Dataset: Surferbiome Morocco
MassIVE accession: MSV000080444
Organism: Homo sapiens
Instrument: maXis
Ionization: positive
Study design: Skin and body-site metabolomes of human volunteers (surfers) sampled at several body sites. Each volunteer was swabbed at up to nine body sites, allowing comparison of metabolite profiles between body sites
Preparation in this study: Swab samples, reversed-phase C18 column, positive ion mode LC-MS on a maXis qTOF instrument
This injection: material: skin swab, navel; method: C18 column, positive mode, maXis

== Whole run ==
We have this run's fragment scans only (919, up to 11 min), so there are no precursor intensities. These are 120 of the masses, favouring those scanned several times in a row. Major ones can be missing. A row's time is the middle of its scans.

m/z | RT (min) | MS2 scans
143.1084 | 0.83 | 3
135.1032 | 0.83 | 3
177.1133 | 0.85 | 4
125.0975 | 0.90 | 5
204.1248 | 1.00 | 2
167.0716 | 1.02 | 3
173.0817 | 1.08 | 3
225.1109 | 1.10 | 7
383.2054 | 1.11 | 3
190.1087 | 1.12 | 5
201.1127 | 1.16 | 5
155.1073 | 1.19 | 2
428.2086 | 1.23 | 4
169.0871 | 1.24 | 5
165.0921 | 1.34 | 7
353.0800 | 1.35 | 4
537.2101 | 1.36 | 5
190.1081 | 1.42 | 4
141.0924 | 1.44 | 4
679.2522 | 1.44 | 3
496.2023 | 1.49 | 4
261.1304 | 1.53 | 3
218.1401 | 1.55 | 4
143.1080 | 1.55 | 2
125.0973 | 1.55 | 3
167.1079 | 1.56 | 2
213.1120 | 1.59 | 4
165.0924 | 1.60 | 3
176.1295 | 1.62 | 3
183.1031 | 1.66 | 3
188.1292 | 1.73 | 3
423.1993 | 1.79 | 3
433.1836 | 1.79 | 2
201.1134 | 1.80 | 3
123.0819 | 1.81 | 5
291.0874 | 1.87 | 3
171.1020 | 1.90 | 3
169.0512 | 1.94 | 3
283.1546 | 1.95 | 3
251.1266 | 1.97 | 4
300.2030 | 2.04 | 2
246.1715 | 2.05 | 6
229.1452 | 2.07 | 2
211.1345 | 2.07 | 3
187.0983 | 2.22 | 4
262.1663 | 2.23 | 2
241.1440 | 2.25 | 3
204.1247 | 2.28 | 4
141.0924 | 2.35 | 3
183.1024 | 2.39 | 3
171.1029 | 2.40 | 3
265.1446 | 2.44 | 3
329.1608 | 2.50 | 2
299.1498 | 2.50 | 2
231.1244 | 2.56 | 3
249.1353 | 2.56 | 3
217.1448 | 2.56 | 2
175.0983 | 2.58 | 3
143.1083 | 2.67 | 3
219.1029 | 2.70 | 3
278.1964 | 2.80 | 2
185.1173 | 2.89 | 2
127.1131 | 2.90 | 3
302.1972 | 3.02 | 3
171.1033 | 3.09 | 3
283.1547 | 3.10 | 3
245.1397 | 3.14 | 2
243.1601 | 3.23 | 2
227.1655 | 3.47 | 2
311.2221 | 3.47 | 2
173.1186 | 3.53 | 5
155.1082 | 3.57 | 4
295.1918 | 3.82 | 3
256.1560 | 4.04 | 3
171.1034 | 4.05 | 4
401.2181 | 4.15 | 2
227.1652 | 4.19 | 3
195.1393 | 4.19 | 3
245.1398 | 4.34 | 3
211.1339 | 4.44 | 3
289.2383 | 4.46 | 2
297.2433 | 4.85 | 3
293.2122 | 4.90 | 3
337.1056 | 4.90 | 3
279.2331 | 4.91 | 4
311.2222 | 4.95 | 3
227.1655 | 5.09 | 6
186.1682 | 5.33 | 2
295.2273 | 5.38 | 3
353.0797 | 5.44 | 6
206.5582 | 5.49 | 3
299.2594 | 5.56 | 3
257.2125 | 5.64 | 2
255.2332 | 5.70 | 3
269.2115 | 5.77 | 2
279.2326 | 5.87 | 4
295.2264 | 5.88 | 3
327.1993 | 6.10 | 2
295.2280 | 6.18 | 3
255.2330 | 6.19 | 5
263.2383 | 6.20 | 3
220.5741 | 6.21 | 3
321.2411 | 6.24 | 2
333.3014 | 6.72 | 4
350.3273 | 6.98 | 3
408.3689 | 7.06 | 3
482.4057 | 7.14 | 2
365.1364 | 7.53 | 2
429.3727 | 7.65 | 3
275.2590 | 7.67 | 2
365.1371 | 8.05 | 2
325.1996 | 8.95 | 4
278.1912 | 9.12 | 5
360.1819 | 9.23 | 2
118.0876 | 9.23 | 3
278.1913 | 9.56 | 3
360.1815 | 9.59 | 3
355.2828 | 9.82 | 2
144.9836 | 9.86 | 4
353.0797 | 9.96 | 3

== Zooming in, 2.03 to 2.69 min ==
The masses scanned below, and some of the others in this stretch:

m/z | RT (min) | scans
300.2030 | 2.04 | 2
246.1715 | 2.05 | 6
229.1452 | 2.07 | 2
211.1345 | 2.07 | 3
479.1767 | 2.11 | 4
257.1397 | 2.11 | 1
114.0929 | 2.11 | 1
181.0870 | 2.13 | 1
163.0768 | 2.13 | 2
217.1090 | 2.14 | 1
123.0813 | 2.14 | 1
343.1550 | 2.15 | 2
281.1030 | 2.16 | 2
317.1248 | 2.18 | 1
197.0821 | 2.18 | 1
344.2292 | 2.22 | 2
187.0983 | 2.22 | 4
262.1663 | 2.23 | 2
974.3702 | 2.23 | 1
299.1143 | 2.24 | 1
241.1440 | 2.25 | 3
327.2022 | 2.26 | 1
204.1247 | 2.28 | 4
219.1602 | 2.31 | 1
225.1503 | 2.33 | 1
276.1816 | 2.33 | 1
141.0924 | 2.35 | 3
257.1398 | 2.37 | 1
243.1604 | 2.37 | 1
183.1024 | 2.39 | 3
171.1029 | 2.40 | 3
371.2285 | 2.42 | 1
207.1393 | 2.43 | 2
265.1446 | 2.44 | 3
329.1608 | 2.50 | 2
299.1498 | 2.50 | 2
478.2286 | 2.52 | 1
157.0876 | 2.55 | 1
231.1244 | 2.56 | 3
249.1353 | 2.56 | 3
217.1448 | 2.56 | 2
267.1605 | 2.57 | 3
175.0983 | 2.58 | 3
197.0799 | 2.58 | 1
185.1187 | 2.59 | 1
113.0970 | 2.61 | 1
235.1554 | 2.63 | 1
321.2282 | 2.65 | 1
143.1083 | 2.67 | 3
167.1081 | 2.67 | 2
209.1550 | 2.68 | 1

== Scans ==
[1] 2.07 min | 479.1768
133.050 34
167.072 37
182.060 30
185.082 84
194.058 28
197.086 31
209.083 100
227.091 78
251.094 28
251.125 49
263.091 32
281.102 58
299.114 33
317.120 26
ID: C20H30O13, [M+H]+: Kelampayoside A or an isomer (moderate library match). COc1cc(OC2OC(COC3OCC(O)(CO)C3O)C(O)C(O)C2O)cc(OC)c1OC The spectrum does not separate it from 2-[(3,4,5-trihydroxyoxan-2-yl)oxymethyl]-6-(3,4,5-trimethoxyphenoxy)oxane-3,4,5-triol (COc1cc(OC2OC(COC3OCC(O)C(O)C3O)C(O)C(O)C2O)cc(OC)c1OC). Compound class: Organooxygen compounds.
Fragment ions: 133.050: C5H9O4+ | 167.072: C9H11O3+ | 185.082: C9H13O4+ | 209.083: C11H13O4+ | 227.091: C11H15O5+ | 251.094: C13H15O5+ | 281.102: C14H17O6+ | 299.114: C14H19O7+

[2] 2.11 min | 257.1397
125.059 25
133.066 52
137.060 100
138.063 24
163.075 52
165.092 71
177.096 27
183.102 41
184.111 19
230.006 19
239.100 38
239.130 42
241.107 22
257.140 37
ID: Best ion formula, uncertain: C13H21O5+.
Fragment ions: 133.066: C9H9O+ | 137.060: C8H9O2+ | 165.092: C10H13O2+ (C3H8O3 lost) | 183.102: C10H15O3+ (C3H6O2 lost) | 239.130: C13H19O4+ (H2O lost) | 241.107: C12H17O5+ (CH4 lost) | 257.140: C13H21O5+ precursor
Possible structures for C13H20O5 [M+H]+ (probability): 13% 2-[4-(3-Hydroxypropyl)-2-methoxyphenoxy]-1,3-propanediol, COc1cc(CCCO)ccc1OC(CO)CO | 12% COCC1OC2(CCC(C)=CC2=O)OC1COC | 3% CC1OC(C)(C)OC1CCC1OC(=O)C=CC1O | 72% other

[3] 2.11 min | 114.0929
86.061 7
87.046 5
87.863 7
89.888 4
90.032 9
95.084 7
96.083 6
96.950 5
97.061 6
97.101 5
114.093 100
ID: The ion is C6H12NO+. This scan alone may not settle the call.

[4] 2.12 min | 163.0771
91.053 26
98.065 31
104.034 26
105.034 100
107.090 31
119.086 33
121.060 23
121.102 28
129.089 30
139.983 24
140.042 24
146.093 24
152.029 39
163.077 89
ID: Best ion formula, uncertain: C10H11O2+. May be an in-source fragment.

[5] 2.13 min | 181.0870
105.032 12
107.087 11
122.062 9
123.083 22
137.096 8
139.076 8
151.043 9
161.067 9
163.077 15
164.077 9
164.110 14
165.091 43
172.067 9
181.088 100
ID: The ion is C10H13O3+.

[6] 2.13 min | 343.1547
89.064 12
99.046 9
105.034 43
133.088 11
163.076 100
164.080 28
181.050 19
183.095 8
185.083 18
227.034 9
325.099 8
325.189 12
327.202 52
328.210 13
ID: [M+H]+ of C20H22O5; probably Di(propylene glycol) dibenzoate, CC(COCC(C)OC(=O)c1ccccc1)OC(=O)c1ccccc1 or a near isomer. Likely class: Benzene and substituted derivatives.
Fragment ions: 99.046: C5H7O2+ | 105.034: C7H5O+ | 163.076: C10H11O2+ | 181.050: C9H9O4+ | 185.083: C9H13O4+ | 227.034: C13H7O4+
Possible structures for C20H22O5 [M+H]+ (probability): 43% Di(propylene glycol) dibenzoate, CC(COCC(C)OC(=O)c1ccccc1)OC(=O)c1ccccc1 | 7% 3-(3-benzoyloxypropoxy)propyl benzoate, O=C(OCCCOCCCOC(=O)c1ccccc1)c1ccccc1 | 6% 2-(2-benzoyloxypropoxy)propyl benzoate, CC(COC(=O)c1ccccc1)OCC(C)OC(=O)c1ccccc1 | 3% 3-(2-benzoyloxypropoxy)propyl benzoate, CC(COCCCOC(=O)c1ccccc1)OC(=O)c1ccccc1 | 41% other

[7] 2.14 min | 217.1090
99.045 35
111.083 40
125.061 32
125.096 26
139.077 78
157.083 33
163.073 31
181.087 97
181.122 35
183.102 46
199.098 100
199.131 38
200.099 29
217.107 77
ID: Best ion formula, uncertain: C10H17O5+.

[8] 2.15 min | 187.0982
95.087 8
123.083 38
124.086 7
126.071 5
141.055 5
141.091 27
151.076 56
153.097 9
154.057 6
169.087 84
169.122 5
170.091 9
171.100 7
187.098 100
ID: The ion is C9H15O4+.
Fragment ions: 95.087: C7H11+ (C2H4O4 lost) | 123.083: C8H11O+ (CH2O2 + H2O lost) | 141.055: C7H9O3+ (C2H6O lost) | 141.091: C8H13O2+ (CH2O2 lost) | 151.076: C9H11O2+ (2 H2O lost) | 169.087: C9H13O3+ (H2O lost) | 187.098: C9H15O4+ precursor

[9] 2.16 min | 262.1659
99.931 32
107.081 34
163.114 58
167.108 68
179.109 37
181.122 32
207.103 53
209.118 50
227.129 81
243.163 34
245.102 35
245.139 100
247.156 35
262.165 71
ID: Best ion formula, uncertain: C12H24NO5+.

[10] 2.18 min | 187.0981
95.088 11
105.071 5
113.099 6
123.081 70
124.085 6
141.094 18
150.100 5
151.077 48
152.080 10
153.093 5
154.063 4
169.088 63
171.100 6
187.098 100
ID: The ion is C9H15O4+.
Fragment ions: 105.071: C8H9+ | 113.099: C7H13O+ (C2H2O3 lost) | 123.081: C8H11O+ (CH2O2 + H2O lost) | 141.094: C8H13O2+ (CH2O2 lost) | 151.077: C9H11O2+ (2 H2O lost) | 169.088: C9H13O3+ (H2O lost) | 187.098: C9H15O4+ precursor

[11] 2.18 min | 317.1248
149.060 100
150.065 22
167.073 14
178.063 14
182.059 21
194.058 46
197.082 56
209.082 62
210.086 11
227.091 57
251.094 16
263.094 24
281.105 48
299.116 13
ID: C14H21O8+; most likely C14H20O8 as [M+H]+. No structure assigned.
Fragment ions: 149.060: C9H9O2+ | 167.073: C9H11O3+ | 197.082: C10H13O4+ | 209.082: C11H13O4+ | 227.091: C11H15O5+ (C3H6O3 lost) | 251.094: C13H15O5+ | 263.094: C14H15O5+ (3 H2O lost) | 281.105: C14H17O6+ (2 H2O lost) | 299.116: C14H19O7+ (H2O lost)

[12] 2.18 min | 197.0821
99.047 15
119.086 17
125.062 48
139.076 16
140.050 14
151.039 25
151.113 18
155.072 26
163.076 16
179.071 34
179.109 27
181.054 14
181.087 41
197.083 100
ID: The ion is C10H13O4+.

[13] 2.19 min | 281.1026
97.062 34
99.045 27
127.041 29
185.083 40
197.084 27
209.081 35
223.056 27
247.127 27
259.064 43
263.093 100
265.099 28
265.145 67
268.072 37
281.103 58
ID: Best ion formula, uncertain: C14H17O6+. May be an in-source fragment.

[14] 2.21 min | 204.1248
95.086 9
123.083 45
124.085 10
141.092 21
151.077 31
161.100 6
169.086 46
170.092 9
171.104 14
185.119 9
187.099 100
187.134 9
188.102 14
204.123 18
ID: C9H18NO4+; most likely C9H14O4 as [M+NH4]+. No structure assigned.
Fragment ions: 95.086: C7H11+ | 123.083: C8H11O+ | 141.092: C8H13O2+ (CH5NO2 lost) | 151.077: C9H11O2+ (2 H2O + NH3 lost) | 169.086: C9H13O3+ (H2O + NH3 lost) | 187.099: C9H15O4+ (NH3 lost) | 204.123: C9H18NO4+ precursor

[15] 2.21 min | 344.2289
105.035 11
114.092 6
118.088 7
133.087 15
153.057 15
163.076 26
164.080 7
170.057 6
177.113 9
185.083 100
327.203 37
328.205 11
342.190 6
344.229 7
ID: Likely heptaethylene glycol, OCCOCCOCCOCCOCCOCCOCCO (C14H30O8, [M+NH4]+). Likely class: Organooxygen compounds. This scan alone may not settle the call.
Fragment ions: 105.035: C7H5O+ | 133.087: C6H13O3+ (*CCOCCOCCO) | 153.057: C8H9O3+ | 163.076: C10H11O2+ | 177.113: C8H17O4+ (*CCOCCOCCOCCO) | 185.083: C9H13O4+ | 327.203: C14H31O8+ (NH3 lost) | 344.229: C14H34NO8+ precursor
Possible structures for C14H30O8 [M+NH4]+ (probability): 84% heptaethylene glycol, OCCOCCOCCOCCOCCOCCOCCO | 16% other

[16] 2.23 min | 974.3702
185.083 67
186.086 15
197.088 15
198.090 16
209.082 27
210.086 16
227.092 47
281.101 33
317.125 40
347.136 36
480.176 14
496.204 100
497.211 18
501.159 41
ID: [2M+NH4]+ of C20H30O13; probably Kelampayoside A, COc1cc(OC2OC(COC3OCC(O)(CO)C3O)C(O)C(O)C2O)cc(OC)c1OC or a near isomer. This ion alone may not settle the call.
Fragment ions: 185.083: C9H13O4+ | 209.082: C11H13O4+ | 227.092: C11H15O5+ | 281.101: C21H13O+ | 317.125: C14H21O8+ | 347.136: C15H23O9+ | 501.159: C29H25O8+

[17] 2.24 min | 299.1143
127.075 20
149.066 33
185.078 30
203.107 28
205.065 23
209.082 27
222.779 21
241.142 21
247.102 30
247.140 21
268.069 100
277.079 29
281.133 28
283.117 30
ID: No confident formula. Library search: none.

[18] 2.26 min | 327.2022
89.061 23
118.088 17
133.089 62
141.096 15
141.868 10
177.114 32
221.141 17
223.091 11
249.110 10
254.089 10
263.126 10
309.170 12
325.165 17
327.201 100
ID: Comes out with scan 15, and the two masses fit one molecule, C14H30O8, as [M+NH4]+ there and [M+H]+ here. [M+H]+ of C14H30O8; best candidate, uncertain: heptaethylene glycol, OCCOCCOCCOCCOCCOCCOCCO.

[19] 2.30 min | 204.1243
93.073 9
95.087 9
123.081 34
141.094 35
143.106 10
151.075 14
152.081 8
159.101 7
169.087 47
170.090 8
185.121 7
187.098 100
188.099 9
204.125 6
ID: C9H18NO4+; most likely C9H14O4 as [M+NH4]+. No structure assigned.
Fragment ions: 95.087: C7H11+ | 123.081: C8H11O+ | 141.094: C8H13O2+ (CH5NO2 lost) | 151.075: C9H11O2+ (2 H2O + NH3 lost) | 169.087: C9H13O3+ (H2O + NH3 lost) | 187.098: C9H15O4+ (NH3 lost) | 204.125: C9H18NO4+ precursor
Possible structures for C9H14O4 [M+NH4]+ (probability): 12% 5-(2-Methylpropyl)tetrahydro-2-oxo-3-furancarboxylic acid, CC(C)CC1CC(C(=O)O)C(=O)O1 | 5% 5-Butyltetrahydro-2-oxo-3-furancarboxylic acid, CCCCC1CC(C(=O)O)C(=O)O1 | 3% 3-(Carboxymethyl)-2,2-dimethylcyclobutanecarboxylic acid, CC1(C)C(CC(=O)O)CC1C(=O)O | 3% 4-butyl-5-oxooxolane-2-carboxylic acid, CCCCC1CC(C(=O)O)OC1=O | 77% other

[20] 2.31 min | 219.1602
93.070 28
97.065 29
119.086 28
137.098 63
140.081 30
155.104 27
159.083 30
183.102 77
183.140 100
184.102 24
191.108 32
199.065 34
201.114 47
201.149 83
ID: Best ion formula, uncertain: C11H23O4+. Much of the strong signal is not assigned to this ion.

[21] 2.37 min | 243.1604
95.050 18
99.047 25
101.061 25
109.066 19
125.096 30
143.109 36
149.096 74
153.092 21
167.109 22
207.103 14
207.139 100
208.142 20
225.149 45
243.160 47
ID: The ion is C13H23O4+.
Fragment ions: 95.050: C6H7O+ | 101.061: C5H9O2+ | 109.066: C7H9O+ | 125.096: C8H13O+ | 143.109: C8H15O2+ | 149.096: C10H13O+ | 153.092: C9H13O2+ (C4H10O2 lost) | 167.109: C10H15O2+ (C3H8O2 lost) | 207.139: C13H19O2+ (2 H2O lost) | 225.149: C13H21O3+ (H2O lost) | 243.160: C13H23O4+ precursor

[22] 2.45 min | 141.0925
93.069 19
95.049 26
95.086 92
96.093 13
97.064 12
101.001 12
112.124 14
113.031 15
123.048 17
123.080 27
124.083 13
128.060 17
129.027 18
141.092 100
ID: The ion is C8H13O2+.
Fragment ions: 93.069: C7H9+ (CH4O2 lost) | 95.049: C6H7O+ (C2H6O lost) | 95.086: C7H11+ (CH2O2 lost) | 97.064: C6H9O+ (C2H4O lost) | 123.080: C8H11O+ (H2O lost) | 141.092: C8H13O2+ precursor

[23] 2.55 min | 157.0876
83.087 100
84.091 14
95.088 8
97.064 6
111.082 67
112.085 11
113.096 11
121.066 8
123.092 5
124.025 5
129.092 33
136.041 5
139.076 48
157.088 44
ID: The ion is C8H13O3+.
Fragment ions: 83.087: C6H11+ (C2H2O3 lost) | 95.088: C7H11+ (CH2O3 lost) | 97.064: C6H9O+ (C2H4O2 lost) | 111.082: C7H11O+ (CH2O2 lost) | 113.096: C7H13O+ (CO2 lost) | 121.066: C8H9O+ (2 H2O lost) | 129.092: C7H13O2+ (CO lost) | 139.076: C8H11O2+ (H2O lost) | 157.088: C8H13O3+ precursor

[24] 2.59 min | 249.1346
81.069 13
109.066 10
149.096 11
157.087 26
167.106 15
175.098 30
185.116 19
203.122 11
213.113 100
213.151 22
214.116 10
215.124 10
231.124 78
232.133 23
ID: Tentatively the lipid MG 8:1;O2 (C11H20O6, [M+H]+). This scan alone may not settle the call.
Fragment ions: 81.069: C6H9+ | 109.066: C7H9O+ | 149.096: C10H13O+ | 157.087: C8H13O3+ (C3H8O3 lost) | 175.098: C8H15O4+ (C3H6O2 lost) | 213.113: C11H17O4+ (2 H2O lost) | 231.124: C11H19O5+ (H2O lost)

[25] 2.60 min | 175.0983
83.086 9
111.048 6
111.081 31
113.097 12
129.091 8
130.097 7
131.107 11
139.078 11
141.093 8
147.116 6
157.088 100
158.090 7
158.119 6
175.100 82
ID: C8H15O4+; most likely C8H14O4 as [M+H]+. No structure assigned.
Fragment ions: 83.086: C6H11+ (C2H4O4 lost) | 111.081: C7H11O+ (CH2O2 + H2O lost) | 113.097: C7H13O+ (CH2O3 lost) | 129.091: C7H13O2+ (CH2O2 lost) | 131.107: C7H15O2+ (CO2 lost) | 139.078: C8H11O2+ (2 H2O lost) | 157.088: C8H13O3+ (H2O lost) | 175.100: C8H15O4+ precursor

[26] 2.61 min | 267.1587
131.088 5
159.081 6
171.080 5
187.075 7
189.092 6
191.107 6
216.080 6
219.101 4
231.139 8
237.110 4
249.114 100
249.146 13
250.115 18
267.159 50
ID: The ion is C13H24NaO4+. Much of the strong signal is not assigned to this ion.

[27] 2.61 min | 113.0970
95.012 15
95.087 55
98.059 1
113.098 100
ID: C7H13O+; most likely C7H12O as [M+H]+. No structure assigned.
Fragment ions: 95.087: C7H11+ (H2O lost) | 113.098: C7H13O+ precursor
Possible structures for C7H12O [M+H]+ (probability): 16% 2-methylcyclohexanone, CC1CCCCC1=O | 6% 5-Methyl-5-hexen-2-one, C=C(C)CCC(C)=O | 3% 2-ethyl-4-methylideneoxolane, C=C1COC(CC)C1 | 75% other

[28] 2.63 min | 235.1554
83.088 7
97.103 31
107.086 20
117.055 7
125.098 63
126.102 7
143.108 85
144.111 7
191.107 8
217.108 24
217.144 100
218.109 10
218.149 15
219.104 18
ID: C11H23O5+; most likely C11H22O5 as [M+H]+. No structure assigned.
Fragment ions: 83.088: C6H11+ | 97.103: C7H13+ | 107.086: C8H11+ | 117.055: C5H9O3+ | 125.098: C8H13O+ | 143.108: C8H15O2+ (C3H8O3 lost) | 217.144: C11H21O4+ (H2O lost)

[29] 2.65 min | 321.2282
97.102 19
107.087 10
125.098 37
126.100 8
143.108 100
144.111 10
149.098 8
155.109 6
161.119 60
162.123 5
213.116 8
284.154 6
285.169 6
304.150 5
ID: The ion is C16H33O6+.
Fragment ions: 97.102: C7H13+ | 107.087: C8H11+ | 125.098: C8H13O+ | 143.108: C8H15O2+ | 149.098: C10H13O+ | 155.109: C9H15O2+ | 161.119: C8H17O3+

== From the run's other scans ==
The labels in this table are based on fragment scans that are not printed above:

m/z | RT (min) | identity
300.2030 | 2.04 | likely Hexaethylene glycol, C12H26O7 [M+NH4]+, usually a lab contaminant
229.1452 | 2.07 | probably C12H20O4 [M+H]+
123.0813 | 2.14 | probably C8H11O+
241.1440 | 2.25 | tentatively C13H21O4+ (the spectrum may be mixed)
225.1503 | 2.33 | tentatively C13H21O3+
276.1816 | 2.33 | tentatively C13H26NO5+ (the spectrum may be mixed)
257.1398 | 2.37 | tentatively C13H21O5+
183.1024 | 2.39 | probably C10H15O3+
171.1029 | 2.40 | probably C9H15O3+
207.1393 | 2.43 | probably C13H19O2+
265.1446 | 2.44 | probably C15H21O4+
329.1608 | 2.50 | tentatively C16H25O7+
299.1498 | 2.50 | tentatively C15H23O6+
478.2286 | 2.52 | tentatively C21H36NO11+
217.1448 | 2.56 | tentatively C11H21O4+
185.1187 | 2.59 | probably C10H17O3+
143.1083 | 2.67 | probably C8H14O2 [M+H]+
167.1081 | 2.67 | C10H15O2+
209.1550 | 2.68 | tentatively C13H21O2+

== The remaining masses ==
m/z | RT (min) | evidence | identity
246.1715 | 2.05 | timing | probably [M+NH4]+ of the molecule that gives 229.1452 (C12H20O4)
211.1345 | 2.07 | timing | probably [M+H-H2O]+ of the molecule that gives 229.1452 (C12H20O4)
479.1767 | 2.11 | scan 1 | tentatively Kelampayoside A or an isomer, C20H30O13 [M+H]+
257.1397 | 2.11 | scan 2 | tentatively C13H21O5+
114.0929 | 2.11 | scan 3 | probably C6H12NO+
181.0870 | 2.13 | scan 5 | probably C10H13O3+
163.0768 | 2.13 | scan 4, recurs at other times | tentatively C10H11O2+ (perhaps background, or a peak's tail)
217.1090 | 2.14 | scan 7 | tentatively C10H17O5+
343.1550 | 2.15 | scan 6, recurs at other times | likely Di(propylene glycol) dibenzoate or an isomer, C20H22O5 [M+H]+, usually a lab contaminant (perhaps background, or a peak's tail)
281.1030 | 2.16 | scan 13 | tentatively C14H17O6+
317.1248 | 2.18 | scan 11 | probably C14H20O8 [M+H]+
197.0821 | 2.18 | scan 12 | probably C10H13O4+
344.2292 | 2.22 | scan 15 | likely heptaethylene glycol, C14H30O8 [M+NH4]+, usually a lab contaminant
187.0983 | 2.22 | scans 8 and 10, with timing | probably [M+H]+ of the molecule that gives 204.1247 (C9H14O4)
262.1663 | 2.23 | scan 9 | tentatively C12H24NO5+
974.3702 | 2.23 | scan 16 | likely Kelampayoside A or an isomer, C20H30O13 [2M+NH4]+
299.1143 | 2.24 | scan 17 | no label
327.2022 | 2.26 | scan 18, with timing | probably [M+H]+ of the molecule that gives 344.2292 (likely heptaethylene glycol), usually a lab contaminant
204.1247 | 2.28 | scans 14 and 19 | probably C9H14O4 [M+NH4]+
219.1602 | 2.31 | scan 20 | tentatively C11H23O4+ (the spectrum may be mixed)
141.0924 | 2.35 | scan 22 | C8H13O2+
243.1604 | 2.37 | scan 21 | C13H23O4+
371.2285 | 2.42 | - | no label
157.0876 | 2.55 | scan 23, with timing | probably [M+H-H2O]+ of the molecule that gives 175.0983 (C8H14O4)
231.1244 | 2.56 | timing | probably [M+H-H2O]+ of the molecule that gives 249.1353 (tentatively MG 8:1;O2)
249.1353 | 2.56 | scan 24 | tentatively MG 8:1;O2, C11H20O6 [M+H]+
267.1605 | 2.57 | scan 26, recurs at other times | probably C13H24NaO4+ (the spectrum may be mixed) (perhaps background, or a peak's tail)
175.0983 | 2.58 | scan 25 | probably C8H14O4 [M+H]+
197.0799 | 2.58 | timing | probably [M+Na]+ of the molecule that gives 175.0983 (C8H14O4)
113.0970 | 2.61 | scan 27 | probably C7H12O [M+H]+
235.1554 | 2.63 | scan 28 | probably C11H22O5 [M+H]+
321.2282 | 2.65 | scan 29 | C16H33O6+

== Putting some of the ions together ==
- At 2.07 min, 3 masses probably come from one molecule, C12H20O4: 229.1452 [M+H]+, 246.1715 [M+NH4]+ and 211.1345 [M+H-H2O]+.
- At 2.22 min, 2 masses probably come from one molecule, likely heptaethylene glycol (C14H30O8), usually a lab contaminant: 344.2292 [M+NH4]+ and 327.2022 [M+H]+.
- At 2.28 min, 2 masses probably come from one molecule, C9H14O4: 204.1247 [M+NH4]+ and 187.0983 [M+H]+.
- At 2.56 min, 2 masses probably come from one molecule, tentatively MG 8:1;O2 (C11H20O6): 249.1353 [M+H]+ and 231.1244 [M+H-H2O]+.
- At 2.58 min, 3 masses probably come from one molecule, C8H14O4: 175.0983 [M+H]+, 197.0799 [M+Na]+ and 157.0876 [M+H-H2O]+.